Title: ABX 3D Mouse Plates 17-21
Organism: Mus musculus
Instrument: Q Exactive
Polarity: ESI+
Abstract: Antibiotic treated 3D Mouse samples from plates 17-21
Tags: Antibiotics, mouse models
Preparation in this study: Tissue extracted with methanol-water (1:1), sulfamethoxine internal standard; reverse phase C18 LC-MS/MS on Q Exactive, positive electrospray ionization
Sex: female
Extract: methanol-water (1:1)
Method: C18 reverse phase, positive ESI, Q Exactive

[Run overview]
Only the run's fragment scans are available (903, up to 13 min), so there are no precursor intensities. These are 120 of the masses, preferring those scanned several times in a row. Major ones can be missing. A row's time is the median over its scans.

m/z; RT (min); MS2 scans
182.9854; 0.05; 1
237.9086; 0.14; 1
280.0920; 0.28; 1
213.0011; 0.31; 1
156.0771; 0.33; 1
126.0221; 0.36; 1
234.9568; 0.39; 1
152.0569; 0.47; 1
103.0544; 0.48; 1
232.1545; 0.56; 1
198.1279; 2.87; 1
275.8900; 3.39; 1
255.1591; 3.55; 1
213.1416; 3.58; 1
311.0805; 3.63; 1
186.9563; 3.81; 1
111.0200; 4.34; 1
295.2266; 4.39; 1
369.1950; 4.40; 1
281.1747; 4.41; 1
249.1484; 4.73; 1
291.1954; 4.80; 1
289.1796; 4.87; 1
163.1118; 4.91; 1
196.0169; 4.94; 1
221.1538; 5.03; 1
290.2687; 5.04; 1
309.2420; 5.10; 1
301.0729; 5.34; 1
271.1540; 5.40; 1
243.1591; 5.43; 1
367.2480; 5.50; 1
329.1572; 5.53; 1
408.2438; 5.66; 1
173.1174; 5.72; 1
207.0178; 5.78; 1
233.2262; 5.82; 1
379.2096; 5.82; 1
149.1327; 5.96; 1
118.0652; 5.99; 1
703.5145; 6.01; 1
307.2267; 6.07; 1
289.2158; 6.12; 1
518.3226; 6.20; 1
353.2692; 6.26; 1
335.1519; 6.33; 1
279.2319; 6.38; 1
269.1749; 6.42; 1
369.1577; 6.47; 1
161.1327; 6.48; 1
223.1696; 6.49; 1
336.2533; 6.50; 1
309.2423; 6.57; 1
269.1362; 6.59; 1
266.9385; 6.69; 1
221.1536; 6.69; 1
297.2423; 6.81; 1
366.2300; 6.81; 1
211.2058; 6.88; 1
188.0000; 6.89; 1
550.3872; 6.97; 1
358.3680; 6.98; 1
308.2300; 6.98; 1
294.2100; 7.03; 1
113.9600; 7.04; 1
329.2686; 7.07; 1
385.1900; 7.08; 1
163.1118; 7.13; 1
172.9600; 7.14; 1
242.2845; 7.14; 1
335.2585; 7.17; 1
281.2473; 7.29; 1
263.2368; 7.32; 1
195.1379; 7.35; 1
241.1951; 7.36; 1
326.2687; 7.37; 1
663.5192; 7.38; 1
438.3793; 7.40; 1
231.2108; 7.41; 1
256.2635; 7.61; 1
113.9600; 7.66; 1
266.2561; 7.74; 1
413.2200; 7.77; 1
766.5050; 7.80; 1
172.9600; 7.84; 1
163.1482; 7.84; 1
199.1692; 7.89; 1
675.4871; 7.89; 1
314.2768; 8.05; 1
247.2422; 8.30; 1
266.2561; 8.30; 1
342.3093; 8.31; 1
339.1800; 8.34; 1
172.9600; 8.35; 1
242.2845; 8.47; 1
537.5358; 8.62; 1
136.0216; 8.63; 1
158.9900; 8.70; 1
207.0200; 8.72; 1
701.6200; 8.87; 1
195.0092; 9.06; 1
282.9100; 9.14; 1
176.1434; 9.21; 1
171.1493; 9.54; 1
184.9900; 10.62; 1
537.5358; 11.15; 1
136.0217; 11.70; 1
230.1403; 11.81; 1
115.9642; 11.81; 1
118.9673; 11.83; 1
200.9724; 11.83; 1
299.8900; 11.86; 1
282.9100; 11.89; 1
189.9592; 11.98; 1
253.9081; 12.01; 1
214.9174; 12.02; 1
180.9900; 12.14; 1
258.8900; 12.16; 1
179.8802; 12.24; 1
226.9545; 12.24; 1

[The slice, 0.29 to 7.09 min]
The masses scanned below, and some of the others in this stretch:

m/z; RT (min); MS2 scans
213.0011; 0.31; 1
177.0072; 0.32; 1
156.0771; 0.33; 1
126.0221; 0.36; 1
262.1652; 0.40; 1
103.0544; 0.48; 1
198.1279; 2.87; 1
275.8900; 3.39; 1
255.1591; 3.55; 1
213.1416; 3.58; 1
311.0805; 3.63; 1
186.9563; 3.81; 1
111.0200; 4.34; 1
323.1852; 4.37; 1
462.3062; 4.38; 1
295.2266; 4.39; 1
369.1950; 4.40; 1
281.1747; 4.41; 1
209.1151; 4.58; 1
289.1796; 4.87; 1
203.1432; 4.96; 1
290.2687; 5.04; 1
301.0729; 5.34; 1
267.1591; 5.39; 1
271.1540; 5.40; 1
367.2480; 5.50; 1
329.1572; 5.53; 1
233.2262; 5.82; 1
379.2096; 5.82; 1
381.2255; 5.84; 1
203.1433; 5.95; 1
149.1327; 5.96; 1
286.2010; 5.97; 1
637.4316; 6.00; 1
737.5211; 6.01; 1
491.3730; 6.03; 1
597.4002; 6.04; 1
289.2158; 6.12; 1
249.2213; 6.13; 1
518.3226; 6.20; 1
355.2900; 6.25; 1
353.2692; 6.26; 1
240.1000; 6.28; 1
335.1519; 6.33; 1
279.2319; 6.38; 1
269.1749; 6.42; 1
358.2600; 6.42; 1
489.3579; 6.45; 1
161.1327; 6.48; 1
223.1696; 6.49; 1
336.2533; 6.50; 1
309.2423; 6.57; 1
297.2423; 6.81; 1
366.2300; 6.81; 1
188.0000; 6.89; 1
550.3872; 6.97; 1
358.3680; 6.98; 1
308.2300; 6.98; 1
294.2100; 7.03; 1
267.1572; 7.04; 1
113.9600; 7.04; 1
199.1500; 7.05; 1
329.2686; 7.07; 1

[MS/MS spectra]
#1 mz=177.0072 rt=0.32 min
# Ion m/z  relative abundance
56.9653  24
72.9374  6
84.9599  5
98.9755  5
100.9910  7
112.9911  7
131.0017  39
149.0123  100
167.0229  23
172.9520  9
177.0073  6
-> Reads as metal adduct ion.

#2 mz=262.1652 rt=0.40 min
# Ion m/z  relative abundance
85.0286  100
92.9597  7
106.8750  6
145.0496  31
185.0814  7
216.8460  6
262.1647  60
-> Ion formula C12H24NO5+; adduct and structure open. Class: Fatty Acyls.

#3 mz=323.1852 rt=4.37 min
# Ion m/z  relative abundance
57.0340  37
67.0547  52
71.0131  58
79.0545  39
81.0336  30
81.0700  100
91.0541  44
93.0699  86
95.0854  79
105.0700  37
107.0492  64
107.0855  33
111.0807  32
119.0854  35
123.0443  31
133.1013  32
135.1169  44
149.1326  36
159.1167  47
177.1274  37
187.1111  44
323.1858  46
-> Ion formula C18H27O5+; adduct and structure open.

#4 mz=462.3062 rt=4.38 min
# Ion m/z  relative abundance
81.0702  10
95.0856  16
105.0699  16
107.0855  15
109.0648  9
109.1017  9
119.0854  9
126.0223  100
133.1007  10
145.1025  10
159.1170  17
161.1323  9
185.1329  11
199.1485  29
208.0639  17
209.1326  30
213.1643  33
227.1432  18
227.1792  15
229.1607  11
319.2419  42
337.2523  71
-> Small ions: 159.1170 C12H15+, 107.0855 C8H11+, 105.0699 C8H9+, 95.0856 C7H11+, 81.0702 C6H9+.

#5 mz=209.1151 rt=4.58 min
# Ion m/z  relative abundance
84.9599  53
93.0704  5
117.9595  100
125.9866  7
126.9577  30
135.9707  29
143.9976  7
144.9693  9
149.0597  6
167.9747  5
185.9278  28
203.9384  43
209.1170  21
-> Ion formula probably C10H18NaO3+. The call may need more than this one scan. Much of the strong signal is not assigned to this ion.

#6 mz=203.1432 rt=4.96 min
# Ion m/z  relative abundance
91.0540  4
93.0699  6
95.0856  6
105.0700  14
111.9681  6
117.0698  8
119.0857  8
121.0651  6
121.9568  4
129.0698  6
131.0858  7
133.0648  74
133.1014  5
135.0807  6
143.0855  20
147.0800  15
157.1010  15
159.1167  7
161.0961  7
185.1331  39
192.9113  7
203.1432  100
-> Fragment formulas: 185.1331 C14H17+, 157.1010 C12H13+, 143.0855 C11H11+, 133.0648 C9H9O+. Ion formula C14H19O+; adduct and structure open.

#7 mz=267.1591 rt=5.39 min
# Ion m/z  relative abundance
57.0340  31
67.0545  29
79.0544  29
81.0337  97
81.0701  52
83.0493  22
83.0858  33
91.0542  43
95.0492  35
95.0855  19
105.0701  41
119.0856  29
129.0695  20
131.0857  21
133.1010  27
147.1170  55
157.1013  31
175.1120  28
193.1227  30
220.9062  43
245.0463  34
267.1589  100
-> Ion formula C15H23O4+; adduct and structure open.
Chance of each structure for C15H24O5 [M+H-H2O]+:
- O=C(CCCCCCCc1ccco1)OCC(O)CO (in silico): 13%
- CCC=CCC1C(=O)CCC1CC(=O)OCC(O)CO: 6%
- none of these: 81%

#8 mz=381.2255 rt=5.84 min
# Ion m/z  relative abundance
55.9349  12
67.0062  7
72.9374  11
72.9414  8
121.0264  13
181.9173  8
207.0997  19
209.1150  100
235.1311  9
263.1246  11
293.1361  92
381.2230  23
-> Formula candidates: C19H34NaO6+, score 0.18.

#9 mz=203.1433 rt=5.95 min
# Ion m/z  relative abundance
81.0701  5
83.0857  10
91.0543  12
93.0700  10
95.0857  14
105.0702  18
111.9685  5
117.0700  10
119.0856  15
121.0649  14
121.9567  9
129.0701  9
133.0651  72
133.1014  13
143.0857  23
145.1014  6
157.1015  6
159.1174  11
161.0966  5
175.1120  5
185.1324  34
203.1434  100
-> Ion formula C14H19O+; adduct and structure open.

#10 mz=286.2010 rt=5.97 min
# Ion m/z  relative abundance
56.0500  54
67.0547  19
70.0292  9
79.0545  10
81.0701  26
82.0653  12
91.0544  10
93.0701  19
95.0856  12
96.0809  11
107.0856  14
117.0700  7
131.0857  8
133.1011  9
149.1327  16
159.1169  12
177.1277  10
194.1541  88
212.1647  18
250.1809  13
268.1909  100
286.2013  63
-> Ion formula C15H28NO4+; adduct and structure open.

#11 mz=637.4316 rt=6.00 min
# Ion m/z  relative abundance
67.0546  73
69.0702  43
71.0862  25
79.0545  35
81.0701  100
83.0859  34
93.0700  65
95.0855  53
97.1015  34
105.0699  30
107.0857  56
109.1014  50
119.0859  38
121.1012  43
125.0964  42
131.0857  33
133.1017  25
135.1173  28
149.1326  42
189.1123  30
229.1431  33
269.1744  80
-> Ion formula probably C36H61O9+. This ion alone may not settle the call.

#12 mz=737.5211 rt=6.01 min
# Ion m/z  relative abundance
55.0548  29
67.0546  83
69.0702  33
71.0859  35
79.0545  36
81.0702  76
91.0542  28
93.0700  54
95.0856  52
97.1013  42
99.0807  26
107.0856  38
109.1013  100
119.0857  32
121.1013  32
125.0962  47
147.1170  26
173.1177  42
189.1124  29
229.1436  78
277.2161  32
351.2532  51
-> Ion formula C42H73O10+; adduct and structure open.

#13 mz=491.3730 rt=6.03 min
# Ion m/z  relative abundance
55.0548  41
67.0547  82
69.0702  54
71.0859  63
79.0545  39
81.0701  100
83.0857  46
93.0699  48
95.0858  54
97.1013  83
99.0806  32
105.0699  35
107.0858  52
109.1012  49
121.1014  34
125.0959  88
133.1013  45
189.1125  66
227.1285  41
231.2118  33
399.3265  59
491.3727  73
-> Fragment formulas: 125.0959 C8H13O+, 97.1013 C7H13+, 81.0701 C6H9+, 67.0547 C5H7+. Ion formula C30H51O5+; adduct and structure open.

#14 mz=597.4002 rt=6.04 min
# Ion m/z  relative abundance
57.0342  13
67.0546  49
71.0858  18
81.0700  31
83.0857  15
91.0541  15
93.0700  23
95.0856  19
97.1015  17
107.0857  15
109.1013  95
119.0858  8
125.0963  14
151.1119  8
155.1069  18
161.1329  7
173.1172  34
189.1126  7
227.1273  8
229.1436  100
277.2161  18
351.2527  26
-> Ion formula C33H57O9+; adduct and structure open.

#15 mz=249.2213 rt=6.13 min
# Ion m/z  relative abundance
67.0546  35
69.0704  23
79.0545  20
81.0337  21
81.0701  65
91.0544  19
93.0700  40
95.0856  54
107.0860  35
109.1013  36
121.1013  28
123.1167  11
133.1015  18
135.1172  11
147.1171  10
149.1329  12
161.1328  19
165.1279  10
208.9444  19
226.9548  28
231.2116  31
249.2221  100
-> Assigned ions: 95.0856 C7H11+, 81.0701 C6H9+. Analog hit: FA 18:3;O | [M+H-H2O]+ | delta -27.9949 | -CO. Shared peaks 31, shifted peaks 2. Ion formula C17H29O+. The formula is firmer than the structure.

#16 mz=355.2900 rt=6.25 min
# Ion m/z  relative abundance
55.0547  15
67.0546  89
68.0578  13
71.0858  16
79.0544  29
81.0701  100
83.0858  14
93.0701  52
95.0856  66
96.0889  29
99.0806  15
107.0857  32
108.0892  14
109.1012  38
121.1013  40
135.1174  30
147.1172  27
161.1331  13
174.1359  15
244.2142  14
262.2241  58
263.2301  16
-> Small ions: 121.1013 C9H13+, 95.0856 C7H11+, 93.0701 C7H9+, 81.0701 C6H9+, 67.0546 C5H7+.

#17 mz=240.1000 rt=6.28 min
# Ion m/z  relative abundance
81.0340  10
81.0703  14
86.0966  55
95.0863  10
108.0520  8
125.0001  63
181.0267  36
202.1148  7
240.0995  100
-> Assigned ions: 181.0267 C5H10O5P+, 125.0001 C2H6O4P+, 95.0863 C7H11+, 86.0966 C5H12N+, 81.0703 C6H9+, 81.0340 C5H5O+. Ion formula C8H19NO5P+; adduct and structure open. Class: Organic phosphoric acids and derivatives. Possibly formed in the source.

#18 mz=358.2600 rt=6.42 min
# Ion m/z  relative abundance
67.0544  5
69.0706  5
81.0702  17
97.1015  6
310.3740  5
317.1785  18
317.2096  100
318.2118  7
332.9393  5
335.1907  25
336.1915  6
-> Ion formula probably C19H36NO5+. This ion alone may not settle the call. Much of the strong signal is not assigned to this ion.

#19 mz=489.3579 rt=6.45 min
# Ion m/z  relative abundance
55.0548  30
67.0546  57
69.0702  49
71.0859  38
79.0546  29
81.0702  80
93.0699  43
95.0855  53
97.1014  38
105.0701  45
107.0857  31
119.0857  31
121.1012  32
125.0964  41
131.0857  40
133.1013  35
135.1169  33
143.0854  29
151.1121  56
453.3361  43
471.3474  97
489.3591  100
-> Ion formula C30H49O5+; adduct and structure open.

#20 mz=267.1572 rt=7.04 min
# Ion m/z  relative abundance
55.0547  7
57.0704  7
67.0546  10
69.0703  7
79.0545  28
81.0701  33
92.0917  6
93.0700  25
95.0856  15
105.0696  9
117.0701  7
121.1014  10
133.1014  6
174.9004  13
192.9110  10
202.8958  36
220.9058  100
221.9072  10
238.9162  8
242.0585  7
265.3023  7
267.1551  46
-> Small ions: 105.0696 C8H9+, 95.0856 C7H11+, 93.0700 C7H9+, 81.0701 C6H9+, 67.0546 C5H7+.

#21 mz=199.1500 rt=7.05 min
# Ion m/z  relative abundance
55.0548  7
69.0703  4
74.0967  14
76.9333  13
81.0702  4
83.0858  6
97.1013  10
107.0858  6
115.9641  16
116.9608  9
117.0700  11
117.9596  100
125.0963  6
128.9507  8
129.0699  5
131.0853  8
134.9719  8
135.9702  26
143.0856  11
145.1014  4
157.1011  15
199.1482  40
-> Small ions: 157.1011 C12H13+, 143.0856 C11H11+, 117.0700 C9H9+, 97.1013 C7H13+, 55.0548 C4H7+.

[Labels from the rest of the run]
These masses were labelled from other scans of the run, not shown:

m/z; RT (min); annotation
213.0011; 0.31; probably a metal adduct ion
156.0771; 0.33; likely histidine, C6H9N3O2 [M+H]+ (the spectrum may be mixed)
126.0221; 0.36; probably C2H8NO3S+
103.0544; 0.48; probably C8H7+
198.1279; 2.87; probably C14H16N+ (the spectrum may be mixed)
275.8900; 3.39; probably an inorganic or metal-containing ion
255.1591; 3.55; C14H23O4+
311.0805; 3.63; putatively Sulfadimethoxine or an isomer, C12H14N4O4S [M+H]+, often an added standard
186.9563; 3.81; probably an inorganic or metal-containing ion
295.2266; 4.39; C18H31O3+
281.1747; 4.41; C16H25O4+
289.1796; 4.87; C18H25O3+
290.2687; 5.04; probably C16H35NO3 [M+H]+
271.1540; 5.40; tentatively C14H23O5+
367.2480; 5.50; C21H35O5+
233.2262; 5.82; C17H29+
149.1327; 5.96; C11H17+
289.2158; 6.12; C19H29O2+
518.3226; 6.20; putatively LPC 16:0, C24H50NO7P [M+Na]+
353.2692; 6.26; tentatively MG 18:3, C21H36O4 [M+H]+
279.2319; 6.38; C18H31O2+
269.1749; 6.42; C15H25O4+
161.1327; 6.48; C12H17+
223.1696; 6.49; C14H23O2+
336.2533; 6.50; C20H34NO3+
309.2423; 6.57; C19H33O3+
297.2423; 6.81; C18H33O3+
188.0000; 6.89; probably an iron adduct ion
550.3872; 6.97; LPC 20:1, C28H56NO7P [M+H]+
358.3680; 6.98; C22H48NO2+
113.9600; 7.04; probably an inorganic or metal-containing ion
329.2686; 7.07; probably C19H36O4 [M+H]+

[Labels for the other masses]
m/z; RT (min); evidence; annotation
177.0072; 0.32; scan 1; probably a metal adduct ion
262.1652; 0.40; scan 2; C12H24NO5+
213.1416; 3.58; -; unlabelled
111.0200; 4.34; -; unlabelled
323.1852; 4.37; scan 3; C18H27O5+
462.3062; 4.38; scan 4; unlabelled
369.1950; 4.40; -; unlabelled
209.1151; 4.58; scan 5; tentatively C10H18NaO3+ (the spectrum may be mixed)
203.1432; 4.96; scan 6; C14H19O+
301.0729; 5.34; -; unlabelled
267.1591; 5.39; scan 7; C15H23O4+
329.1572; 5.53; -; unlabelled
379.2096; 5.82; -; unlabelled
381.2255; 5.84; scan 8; unlabelled
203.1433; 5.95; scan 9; C14H19O+
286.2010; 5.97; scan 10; C15H28NO4+
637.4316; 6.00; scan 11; tentatively C36H61O9+
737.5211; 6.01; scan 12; C42H73O10+
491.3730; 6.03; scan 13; C30H51O5+
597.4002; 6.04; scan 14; C33H57O9+
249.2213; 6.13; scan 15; C17H29O+
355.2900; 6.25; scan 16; unlabelled
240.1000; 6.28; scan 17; C8H19NO5P+
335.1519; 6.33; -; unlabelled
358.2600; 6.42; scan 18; tentatively C19H36NO5+ (the spectrum may be mixed)
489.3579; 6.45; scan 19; C30H49O5+
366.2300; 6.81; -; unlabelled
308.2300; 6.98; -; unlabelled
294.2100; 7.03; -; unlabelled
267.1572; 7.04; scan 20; unlabelled
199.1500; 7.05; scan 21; unlabelled